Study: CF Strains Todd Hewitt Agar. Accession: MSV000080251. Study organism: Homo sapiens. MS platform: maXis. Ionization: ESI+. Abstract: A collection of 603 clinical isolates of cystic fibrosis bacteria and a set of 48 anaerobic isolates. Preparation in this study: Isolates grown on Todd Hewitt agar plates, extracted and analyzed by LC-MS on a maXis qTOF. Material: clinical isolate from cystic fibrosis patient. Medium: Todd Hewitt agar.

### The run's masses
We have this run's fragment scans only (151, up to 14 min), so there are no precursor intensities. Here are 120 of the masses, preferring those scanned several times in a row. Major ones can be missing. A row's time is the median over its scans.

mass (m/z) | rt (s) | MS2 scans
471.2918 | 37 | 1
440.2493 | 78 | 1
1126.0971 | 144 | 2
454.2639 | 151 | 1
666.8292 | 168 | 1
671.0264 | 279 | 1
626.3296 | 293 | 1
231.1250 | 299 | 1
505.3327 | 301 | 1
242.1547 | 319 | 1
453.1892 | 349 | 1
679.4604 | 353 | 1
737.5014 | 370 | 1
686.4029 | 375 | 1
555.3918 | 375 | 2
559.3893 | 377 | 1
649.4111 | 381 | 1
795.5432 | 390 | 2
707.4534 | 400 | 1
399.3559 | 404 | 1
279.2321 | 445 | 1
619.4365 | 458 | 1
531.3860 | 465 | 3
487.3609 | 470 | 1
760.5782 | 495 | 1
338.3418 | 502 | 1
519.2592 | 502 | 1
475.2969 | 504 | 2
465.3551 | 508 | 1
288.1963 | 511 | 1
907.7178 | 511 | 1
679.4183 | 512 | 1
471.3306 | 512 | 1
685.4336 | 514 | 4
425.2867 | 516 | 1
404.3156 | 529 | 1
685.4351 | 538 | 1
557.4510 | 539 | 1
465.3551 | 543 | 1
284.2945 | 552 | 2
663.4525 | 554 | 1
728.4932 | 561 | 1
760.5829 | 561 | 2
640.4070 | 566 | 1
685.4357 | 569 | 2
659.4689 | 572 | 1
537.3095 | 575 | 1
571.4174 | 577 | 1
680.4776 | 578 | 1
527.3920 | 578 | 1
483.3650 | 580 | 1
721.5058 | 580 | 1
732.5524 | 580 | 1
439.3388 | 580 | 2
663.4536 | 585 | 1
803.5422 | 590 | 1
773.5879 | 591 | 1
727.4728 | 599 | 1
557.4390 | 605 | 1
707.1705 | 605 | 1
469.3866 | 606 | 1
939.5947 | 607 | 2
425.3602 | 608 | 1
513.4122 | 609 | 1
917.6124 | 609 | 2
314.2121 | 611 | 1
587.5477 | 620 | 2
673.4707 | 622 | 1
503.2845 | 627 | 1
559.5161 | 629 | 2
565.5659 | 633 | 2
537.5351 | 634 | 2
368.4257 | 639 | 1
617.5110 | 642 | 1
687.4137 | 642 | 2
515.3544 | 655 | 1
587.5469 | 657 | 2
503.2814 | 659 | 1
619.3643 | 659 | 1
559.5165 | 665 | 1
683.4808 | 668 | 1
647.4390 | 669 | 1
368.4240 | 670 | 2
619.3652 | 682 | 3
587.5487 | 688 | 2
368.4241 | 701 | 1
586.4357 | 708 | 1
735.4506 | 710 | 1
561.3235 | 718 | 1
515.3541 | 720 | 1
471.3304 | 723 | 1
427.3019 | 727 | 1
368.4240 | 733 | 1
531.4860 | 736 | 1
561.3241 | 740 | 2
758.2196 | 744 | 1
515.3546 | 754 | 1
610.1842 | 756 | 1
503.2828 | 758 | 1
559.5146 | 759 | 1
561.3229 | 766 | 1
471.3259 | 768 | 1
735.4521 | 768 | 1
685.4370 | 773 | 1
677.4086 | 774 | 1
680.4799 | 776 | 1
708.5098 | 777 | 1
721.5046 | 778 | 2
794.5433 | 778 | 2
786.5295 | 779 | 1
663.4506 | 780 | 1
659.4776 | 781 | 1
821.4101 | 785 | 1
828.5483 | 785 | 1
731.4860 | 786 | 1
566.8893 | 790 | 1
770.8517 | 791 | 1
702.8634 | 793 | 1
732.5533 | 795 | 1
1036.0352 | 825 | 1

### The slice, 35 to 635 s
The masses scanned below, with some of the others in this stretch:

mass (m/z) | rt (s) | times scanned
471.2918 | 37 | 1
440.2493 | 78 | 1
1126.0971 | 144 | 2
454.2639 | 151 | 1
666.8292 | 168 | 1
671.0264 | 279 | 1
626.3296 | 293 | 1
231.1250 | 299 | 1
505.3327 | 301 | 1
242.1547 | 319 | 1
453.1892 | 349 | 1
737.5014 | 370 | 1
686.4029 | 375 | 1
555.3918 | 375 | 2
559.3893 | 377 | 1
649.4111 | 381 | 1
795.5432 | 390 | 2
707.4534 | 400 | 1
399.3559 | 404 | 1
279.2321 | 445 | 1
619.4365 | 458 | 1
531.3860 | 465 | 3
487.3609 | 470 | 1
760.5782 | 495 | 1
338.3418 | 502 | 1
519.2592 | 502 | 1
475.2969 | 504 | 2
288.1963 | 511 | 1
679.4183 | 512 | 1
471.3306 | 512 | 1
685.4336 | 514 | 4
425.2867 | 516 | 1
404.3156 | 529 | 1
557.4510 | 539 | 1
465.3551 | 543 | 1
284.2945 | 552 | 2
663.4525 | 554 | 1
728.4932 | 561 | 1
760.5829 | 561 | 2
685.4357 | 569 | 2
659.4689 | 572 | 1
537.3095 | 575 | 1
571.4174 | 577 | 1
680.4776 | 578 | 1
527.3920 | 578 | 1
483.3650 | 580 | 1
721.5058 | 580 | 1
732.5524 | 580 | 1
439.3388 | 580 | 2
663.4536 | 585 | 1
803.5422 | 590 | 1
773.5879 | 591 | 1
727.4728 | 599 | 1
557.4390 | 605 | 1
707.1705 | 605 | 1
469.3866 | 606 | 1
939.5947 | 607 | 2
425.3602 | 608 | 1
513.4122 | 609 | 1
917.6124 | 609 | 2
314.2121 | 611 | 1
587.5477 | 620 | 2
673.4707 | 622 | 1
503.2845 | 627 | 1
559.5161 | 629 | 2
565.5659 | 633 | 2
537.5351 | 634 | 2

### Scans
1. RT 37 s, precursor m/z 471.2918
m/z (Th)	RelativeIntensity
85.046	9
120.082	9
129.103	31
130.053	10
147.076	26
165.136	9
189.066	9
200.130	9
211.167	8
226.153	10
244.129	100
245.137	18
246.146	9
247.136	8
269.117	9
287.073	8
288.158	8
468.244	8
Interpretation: C21H39N6O6+; most likely C21H38N6O6 as [M+H]+. No structure assigned. This scan alone may not settle the call.
Ranked candidates for C21H38N6O6 [M+H]+:
CC(C)C(NC(=O)C(N)CCCCN)C(=O)N1CCCC1C(=O)NC(CCC(N)=O)C(=O)O (in silico): 13%
something else: 87%
Annotated peaks:
120.082 = C8H10N+
147.076 = C5H11N2O3+
189.066 = C10H9N2O2+
244.129 = C10H18N3O4+
269.117 = C6H17N6O6+
287.073 = C8H11N6O6+

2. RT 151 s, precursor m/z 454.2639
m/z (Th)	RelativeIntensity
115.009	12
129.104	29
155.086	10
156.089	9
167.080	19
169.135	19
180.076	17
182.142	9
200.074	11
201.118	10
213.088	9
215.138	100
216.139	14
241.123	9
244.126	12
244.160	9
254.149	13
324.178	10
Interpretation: Fragments with one fitting formula: 155.086 C12H11+. No formula scored well. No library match.

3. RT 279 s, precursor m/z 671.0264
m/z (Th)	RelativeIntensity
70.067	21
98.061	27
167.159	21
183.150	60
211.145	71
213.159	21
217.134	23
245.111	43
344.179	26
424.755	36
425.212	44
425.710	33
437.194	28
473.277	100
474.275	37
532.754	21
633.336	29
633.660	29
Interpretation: Fragments with one fitting formula: 98.061 C5H8NO+. No formula scored well. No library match.

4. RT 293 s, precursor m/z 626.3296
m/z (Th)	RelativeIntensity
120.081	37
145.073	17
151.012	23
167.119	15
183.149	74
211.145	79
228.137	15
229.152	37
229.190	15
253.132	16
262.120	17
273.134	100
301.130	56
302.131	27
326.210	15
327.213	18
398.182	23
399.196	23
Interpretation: C31H44N7O7+; most likely C31H43N7O7 as [M+H]+. No structure assigned. This scan alone may not settle the call.
Annotated peaks:
120.081 = C8H10N+
183.149 = C10H19N2O+
211.145 = C11H19N2O2+
228.137 = C15H18NO+
229.190 = C12H25N2O2+
253.132 = C16H17N2O+
398.182 = C20H24N5O4+

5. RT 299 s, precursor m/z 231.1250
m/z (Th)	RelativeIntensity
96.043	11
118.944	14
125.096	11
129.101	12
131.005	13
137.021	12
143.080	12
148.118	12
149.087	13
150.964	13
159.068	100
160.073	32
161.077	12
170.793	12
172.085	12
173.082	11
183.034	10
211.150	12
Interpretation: Tentative formulas, best first: C12H15N4O+ 0.10. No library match.

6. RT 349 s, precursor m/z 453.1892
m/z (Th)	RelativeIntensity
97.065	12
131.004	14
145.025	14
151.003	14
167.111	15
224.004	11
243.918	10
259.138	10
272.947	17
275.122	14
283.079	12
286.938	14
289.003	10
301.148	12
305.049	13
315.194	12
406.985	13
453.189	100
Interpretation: Tentative composition C24H30NaO7+. Another ion of the same compound would help confirm this.

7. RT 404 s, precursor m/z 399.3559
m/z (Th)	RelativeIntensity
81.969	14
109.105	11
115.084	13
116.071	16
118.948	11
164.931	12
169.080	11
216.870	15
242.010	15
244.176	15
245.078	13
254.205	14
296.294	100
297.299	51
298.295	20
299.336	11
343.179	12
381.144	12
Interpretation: Tentative composition C23H47N2O3+. Some main peaks are unassigned, so the spectrum may be mixed.

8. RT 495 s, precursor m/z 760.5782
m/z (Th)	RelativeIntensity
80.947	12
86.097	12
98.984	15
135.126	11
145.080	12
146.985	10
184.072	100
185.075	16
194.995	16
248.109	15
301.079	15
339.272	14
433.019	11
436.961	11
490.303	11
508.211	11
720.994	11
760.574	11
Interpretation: Composition C42H83NO8P+; not identified further. This scan alone may not settle the call.

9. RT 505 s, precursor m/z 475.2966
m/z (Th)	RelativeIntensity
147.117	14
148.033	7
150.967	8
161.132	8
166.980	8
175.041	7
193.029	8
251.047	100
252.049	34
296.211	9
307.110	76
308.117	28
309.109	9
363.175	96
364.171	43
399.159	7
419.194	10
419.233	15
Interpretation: Tentative composition C28H44O4P+. This scan alone may not settle the call.
Ranked candidates for C28H43O4P [M+H]+:
CC(C)(C)CC(C)(C)c1ccc(OP(=O)(O)Oc2ccc(C(C)(C)CC(C)(C)C)cc2)cc1: 13%
bis(4-tert-butylphenyl) 2-ethylhexyl phosphate, CCCCC(CC)COP(=O)(Oc1ccc(C(C)(C)C)cc1)Oc1ccc(C(C)(C)C)cc1: 4%
bis(4-octylphenyl) hydrogen phosphate, CCCCCCCCc1ccc(OP(=O)(O)Oc2ccc(CCCCCCCC)cc2)cc1: 3%
something else: 80%
Annotated peaks:
147.117 = C11H15+
161.132 = C12H17+
307.110 = C16H20O4P+
419.233 = C24H36O4P+ (loss of C4H8)

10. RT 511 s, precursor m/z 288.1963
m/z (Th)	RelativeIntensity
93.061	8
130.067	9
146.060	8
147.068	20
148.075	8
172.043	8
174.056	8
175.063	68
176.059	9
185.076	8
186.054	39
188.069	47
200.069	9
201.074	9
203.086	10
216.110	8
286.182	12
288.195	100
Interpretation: Composition C18H26NO2+; not identified further.

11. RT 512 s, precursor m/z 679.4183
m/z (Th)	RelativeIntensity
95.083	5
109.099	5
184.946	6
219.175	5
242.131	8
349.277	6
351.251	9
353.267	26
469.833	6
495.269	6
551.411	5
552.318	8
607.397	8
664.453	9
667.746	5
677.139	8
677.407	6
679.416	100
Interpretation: Tentative composition C39H60NaO8+. Another ion of the same compound would help confirm this.

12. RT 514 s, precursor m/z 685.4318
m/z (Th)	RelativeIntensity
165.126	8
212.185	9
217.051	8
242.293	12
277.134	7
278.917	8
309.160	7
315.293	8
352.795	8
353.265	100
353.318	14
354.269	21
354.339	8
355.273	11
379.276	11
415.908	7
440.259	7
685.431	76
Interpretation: Tentative composition C42H63NaO4P+. Another ion of the same compound would help confirm this.

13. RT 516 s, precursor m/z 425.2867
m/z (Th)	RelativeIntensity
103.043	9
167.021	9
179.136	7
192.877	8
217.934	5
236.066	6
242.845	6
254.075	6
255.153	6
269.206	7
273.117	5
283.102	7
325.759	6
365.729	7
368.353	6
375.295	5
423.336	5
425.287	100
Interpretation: Tentative composition C22H42NaO6+. This scan alone may not settle the call.

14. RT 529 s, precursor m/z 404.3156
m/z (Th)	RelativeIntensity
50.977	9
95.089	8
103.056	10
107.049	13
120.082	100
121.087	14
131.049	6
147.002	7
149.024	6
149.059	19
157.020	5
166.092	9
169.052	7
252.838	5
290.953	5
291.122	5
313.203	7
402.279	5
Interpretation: Composition C25H42NO3+; not identified further.

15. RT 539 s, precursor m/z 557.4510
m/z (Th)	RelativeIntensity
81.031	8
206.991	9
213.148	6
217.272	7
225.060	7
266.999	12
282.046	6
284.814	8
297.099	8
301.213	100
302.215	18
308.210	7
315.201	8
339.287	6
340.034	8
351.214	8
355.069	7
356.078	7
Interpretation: Tentative composition C31H61N2O6+. This scan alone may not settle the call.
Annotated peaks:
213.148 = C12H21O3+
339.287 = C21H39O3+

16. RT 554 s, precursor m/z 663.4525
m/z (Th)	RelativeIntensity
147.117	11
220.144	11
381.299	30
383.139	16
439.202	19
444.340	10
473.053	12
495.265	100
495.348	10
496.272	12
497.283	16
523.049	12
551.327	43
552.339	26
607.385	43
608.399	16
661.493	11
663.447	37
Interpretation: [M+H]+ of C42H63O4P; best candidate, uncertain: Tris(2,4-di-tert-butylphenyl)phosphate, CC(C)(C)c1ccc(OP(=O)(Oc2ccc(C(C)(C)C)cc2C(C)(C)C)Oc2ccc(C(C)(C)C)cc2C(C)(C)C)c(C(C)(C)C)c1.
Ranked candidates for C42H63O4P [M+H]+:
Tris(2,4-di-tert-butylphenyl)phosphate, CC(C)(C)c1ccc(OP(=O)(Oc2ccc(C(C)(C)C)cc2C(C)(C)C)Oc2ccc(C(C)(C)C)cc2C(C)(C)C)c(C(C)(C)C)c1: 55%
tris(2,6-ditert-butylphenyl) phosphate, CC(C)(C)c1cccc(C(C)(C)C)c1OP(=O)(Oc1c(C(C)(C)C)cccc1C(C)(C)C)Oc1c(C(C)(C)C)cccc1C(C)(C)C: 4%
something else: 41%
Annotated peaks:
147.117 = C11H15+
383.139 = C22H24O4P+
439.202 = C26H32O4P+
495.265 = C30H40O4P+
497.283 = C30H42O4P+
551.327 = C34H48O4P+
607.385 = C38H56O4P+ (loss of C4H8)
663.447 = C42H64O4P+ (precursor)

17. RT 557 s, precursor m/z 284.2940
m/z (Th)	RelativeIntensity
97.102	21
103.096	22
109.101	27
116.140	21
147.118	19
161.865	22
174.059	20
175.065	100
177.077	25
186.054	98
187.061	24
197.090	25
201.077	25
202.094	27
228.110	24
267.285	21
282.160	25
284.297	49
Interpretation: Tentative composition C18H38NO+. Some main peaks are unassigned, so the spectrum may be mixed.

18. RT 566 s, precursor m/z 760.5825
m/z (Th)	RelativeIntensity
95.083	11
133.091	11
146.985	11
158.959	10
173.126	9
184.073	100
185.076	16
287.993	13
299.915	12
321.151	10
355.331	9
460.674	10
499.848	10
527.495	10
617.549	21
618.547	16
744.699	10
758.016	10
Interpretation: Likely the lipid PC 34:1 (C42H82NO8P, [M+H]+).
Annotated peaks:
184.073 = C5H15NO4P+
617.549 = C40H73O4+

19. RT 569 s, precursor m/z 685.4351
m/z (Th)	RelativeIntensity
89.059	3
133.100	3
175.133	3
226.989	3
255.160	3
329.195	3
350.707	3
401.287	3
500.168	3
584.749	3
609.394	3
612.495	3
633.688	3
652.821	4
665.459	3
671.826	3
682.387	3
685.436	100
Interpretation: Tentative composition C42H63NaO4P+. Another ion of the same compound would help confirm this.

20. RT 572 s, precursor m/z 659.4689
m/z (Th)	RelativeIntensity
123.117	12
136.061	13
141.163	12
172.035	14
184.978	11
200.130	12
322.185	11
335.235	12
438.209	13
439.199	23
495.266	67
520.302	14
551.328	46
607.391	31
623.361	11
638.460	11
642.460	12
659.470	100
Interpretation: Fragments with one fitting formula: 141.163 C10H21+, 123.117 C9H15+. No formula scored well. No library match.

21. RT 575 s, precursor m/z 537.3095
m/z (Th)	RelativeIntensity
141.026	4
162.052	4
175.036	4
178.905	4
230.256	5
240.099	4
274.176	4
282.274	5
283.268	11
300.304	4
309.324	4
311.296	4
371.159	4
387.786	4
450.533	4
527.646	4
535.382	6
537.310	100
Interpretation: Tentative composition C31H47NaO4P+. Another ion of the same compound would help confirm this.

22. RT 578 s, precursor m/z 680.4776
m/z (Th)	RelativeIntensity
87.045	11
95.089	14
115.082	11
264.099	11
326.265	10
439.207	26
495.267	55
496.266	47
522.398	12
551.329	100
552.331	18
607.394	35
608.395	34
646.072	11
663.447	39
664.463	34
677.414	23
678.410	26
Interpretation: [M+NH4]+ of C42H63O4P; best candidate, uncertain: Tris(2,4-di-tert-butylphenyl)phosphate, CC(C)(C)c1ccc(OP(=O)(Oc2ccc(C(C)(C)C)cc2C(C)(C)C)Oc2ccc(C(C)(C)C)cc2C(C)(C)C)c(C(C)(C)C)c1. Class: Organic phosphoric acids and derivatives.
Ranked candidates for C42H63O4P [M+NH4]+:
Tris(2,4-di-tert-butylphenyl)phosphate, CC(C)(C)c1ccc(OP(=O)(Oc2ccc(C(C)(C)C)cc2C(C)(C)C)Oc2ccc(C(C)(C)C)cc2C(C)(C)C)c(C(C)(C)C)c1: 61%
something else: 39%
Annotated peaks:
495.267 = C30H40O4P+
551.329 = C34H48O4P+
607.394 = C38H56O4P+ (loss of C4H11N)
663.447 = C42H64O4P+ (loss of NH3)

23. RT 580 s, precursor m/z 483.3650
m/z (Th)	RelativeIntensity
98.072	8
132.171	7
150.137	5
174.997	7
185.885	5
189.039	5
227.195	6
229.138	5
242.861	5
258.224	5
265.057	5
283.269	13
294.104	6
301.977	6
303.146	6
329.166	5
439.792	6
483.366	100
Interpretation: Tentative composition C26H52NaO6+. Another ion of the same compound would help confirm this.

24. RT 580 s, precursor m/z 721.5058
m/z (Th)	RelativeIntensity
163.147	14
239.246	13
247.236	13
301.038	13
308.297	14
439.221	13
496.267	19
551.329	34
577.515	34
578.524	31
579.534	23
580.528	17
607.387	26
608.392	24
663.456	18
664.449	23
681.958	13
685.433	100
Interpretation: Tentative composition C44H70N2O4P+. Another ion of the same compound would help confirm this.

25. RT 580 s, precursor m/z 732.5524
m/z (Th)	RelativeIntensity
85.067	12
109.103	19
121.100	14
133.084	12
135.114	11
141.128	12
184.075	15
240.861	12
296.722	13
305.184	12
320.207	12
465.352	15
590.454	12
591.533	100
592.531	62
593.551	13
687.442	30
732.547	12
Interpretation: Tentative composition C40H79NO8P+.
Annotated peaks:
121.100 = C9H13+
141.128 = C9H17O+
184.075 = C12H10NO+
305.184 = C15H30O4P+
465.352 = C28H49O5+
590.454 = C32H65NO6P+
591.533 = C38H71O4+
592.531 = C37H70NO4+
593.551 = C38H73O4+
732.547 = C40H79NO8P+ (precursor)

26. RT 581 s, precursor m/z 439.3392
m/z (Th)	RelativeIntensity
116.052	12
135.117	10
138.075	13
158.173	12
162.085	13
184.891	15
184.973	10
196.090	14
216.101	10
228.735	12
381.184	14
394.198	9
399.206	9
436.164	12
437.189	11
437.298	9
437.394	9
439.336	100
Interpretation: Tentative composition C24H48NaO5+. Another ion of the same compound would help confirm this.

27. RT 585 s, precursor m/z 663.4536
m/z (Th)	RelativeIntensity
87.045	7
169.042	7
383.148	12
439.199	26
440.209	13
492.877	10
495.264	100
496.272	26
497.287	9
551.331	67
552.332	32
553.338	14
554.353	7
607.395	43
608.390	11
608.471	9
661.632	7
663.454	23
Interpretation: [M+H]+ of C42H63O4P; best candidate, uncertain: Tris(2,4-di-tert-butylphenyl)phosphate, CC(C)(C)c1ccc(OP(=O)(Oc2ccc(C(C)(C)C)cc2C(C)(C)C)Oc2ccc(C(C)(C)C)cc2C(C)(C)C)c(C(C)(C)C)c1.
Ranked candidates for C42H63O4P [M+H]+:
Tris(2,4-di-tert-butylphenyl)phosphate, CC(C)(C)c1ccc(OP(=O)(Oc2ccc(C(C)(C)C)cc2C(C)(C)C)Oc2ccc(C(C)(C)C)cc2C(C)(C)C)c(C(C)(C)C)c1: 55%
something else: 45%
Annotated peaks:
439.199 = C26H32O4P+
495.264 = C30H40O4P+
663.454 = C42H64O4P+ (precursor)

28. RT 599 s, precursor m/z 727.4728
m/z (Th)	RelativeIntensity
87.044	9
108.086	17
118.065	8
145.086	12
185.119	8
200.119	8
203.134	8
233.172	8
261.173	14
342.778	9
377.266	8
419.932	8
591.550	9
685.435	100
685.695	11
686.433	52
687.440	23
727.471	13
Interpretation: Fragments with one fitting formula: 118.065 C8H8N+, 87.044 C4H7O2+. No formula scored well. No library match.

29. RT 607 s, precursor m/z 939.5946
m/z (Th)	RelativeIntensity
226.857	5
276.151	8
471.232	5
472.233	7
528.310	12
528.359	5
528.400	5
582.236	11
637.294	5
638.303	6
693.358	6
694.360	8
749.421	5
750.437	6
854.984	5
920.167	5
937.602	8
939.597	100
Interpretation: [M+Na]+ of C56H84O10; best candidate, uncertain: CC(C)(C)c1cc(CCC(=O)OCC(CO)(COC(=O)CCc2cc(C(C)(C)C)c(O)c(C(C)(C)C)c2)COC(=O)CCc2cc(C(C)(C)C)c(O)c(C(C)(C)C)c2)cc(C(C)(C)C)c1O. Another ion of the same compound would help confirm this.

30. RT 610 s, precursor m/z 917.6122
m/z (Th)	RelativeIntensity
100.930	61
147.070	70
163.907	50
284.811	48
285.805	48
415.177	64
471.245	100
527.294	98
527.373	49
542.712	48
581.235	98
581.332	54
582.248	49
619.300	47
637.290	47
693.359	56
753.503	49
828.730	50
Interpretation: Elutes with scan 29, and together they fit one molecule, C56H84O10, as [M+Na]+ there and [M+H]+ here. The ion is then C56H85O10+.

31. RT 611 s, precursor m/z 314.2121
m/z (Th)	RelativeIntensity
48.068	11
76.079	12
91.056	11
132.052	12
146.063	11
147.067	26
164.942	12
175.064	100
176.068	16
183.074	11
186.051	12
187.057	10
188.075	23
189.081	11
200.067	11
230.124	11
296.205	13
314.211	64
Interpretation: C20H28NO2+; most likely C20H27NO2 as [M+H]+. No structure assigned.

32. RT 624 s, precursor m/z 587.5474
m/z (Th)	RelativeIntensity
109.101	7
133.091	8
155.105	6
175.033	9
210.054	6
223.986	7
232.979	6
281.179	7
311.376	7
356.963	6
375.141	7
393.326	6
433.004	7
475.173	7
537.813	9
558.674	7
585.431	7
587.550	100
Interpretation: Tentative composition C36H72N2NaO2+. Another ion of the same compound would help confirm this.

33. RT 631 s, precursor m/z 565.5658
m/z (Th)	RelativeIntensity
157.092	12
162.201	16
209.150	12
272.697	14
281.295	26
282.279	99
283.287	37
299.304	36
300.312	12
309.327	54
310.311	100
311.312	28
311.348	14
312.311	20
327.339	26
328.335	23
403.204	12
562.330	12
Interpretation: Tentative composition C36H73N2O2+.
Ranked candidates for C36H72N2O2 [M+H]+:
N-[2-(hexadecanoylamino)ethyl]octadecanamide, CCCCCCCCCCCCCCCCCC(=O)NCCNC(=O)CCCCCCCCCCCCCCC: 32%
N-[4-(hexadecanoylamino)butyl]hexadecanamide, CCCCCCCCCCCCCCCC(=O)NCCCCNC(=O)CCCCCCCCCCCCCCC: 5%
something else: 63%
Annotated peaks:
281.295 = C18H37N2+
282.279 = C18H36NO+
299.304 = C18H39N2O+
309.327 = C20H41N2+
310.311 = C20H40NO+

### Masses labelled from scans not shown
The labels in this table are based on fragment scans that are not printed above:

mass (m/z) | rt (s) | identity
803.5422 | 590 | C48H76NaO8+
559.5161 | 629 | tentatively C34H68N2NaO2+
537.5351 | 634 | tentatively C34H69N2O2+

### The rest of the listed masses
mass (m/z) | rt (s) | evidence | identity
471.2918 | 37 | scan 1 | probably C21H38N6O6 [M+H]+
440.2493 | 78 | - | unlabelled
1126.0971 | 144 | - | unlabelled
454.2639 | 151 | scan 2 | unlabelled
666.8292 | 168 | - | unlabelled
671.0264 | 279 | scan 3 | unlabelled
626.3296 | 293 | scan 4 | probably C31H43N7O7 [M+H]+
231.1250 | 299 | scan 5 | unlabelled
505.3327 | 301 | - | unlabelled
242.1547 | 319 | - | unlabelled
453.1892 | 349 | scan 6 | tentatively C24H30NaO7+
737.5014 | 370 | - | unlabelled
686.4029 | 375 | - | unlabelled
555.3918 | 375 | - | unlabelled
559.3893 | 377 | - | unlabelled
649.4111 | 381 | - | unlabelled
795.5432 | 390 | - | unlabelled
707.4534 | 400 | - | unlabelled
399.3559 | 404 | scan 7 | tentatively C23H47N2O3+ (the spectrum may be mixed)
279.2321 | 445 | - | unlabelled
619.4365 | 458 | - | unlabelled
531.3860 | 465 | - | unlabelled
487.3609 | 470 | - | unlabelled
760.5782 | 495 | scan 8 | probably C42H83NO8P+
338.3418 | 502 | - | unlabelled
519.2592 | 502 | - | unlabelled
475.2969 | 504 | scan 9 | tentatively C28H44O4P+
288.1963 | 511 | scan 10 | probably C18H26NO2+
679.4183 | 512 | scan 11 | tentatively C39H60NaO8+
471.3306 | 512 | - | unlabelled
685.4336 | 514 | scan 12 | tentatively C42H63NaO4P+
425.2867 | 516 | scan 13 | tentatively C22H42NaO6+
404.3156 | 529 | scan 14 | probably C25H42NO3+
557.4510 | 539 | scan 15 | tentatively C31H61N2O6+
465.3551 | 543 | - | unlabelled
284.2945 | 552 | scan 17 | tentatively C18H38NO+ (the spectrum may be mixed)
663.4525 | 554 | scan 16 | tentatively Tris(2,4-di-tert-butylphenyl)phosphate, C42H63O4P [M+H]+, usually a lab contaminant
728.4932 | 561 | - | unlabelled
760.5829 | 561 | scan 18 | likely PC 34:1, C42H82NO8P [M+H]+
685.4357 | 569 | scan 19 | tentatively C42H63NaO4P+
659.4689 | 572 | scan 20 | unlabelled
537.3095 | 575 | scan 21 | tentatively C31H47NaO4P+
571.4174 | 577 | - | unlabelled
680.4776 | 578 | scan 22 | tentatively Tris(2,4-di-tert-butylphenyl)phosphate, C42H63O4P [M+NH4]+, usually a lab contaminant
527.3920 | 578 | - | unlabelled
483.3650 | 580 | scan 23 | tentatively C26H52NaO6+
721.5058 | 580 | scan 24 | tentatively C44H70N2O4P+
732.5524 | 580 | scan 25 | tentatively C40H79NO8P+
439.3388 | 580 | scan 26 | tentatively C24H48NaO5+
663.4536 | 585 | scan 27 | tentatively Tris(2,4-di-tert-butylphenyl)phosphate, C42H63O4P [M+H]+, usually a lab contaminant
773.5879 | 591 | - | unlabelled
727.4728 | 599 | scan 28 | unlabelled
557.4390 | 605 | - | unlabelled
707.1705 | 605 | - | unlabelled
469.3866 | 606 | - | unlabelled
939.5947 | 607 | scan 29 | tentatively CC(C)(C)c1cc(CCC(=O)OCC(CO)(COC(=O)CCc2cc(C(C)(C)C)c(O)c(C(C)(C)C)c2)COC(=O)CCc2cc(C(C)(C)C)c(O)c(C(C)(C)C)c2)cc(C(C)(C)C)c1O, C56H84O10 [M+Na]+, usually a lab contaminant
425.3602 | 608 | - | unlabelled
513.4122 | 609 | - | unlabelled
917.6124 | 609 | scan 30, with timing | probably [M+H]+ of the molecule that gives 939.5947 (C56H84O10), usually a lab contaminant
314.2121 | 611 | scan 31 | probably C20H27NO2 [M+H]+
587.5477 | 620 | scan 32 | tentatively C36H72N2NaO2+
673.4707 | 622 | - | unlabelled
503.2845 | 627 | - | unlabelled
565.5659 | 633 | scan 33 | tentatively C36H73N2O2+

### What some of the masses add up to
- At 607 s, 2 masses probably come from one molecule, tentatively CC(C)(C)c1cc(CCC(=O)OCC(CO)(COC(=O)CCc2cc(C(C)(C)C)c(O)c(C(C)(C)C)c2)COC(=O)CCc2cc(C(C)(C)C)c(O)c(C(C)(C)C)c2)cc(C(C)(C)C)c1O (C56H84O10), usually a lab contaminant: 939.5947 [M+Na]+ and 917.6124 [M+H]+.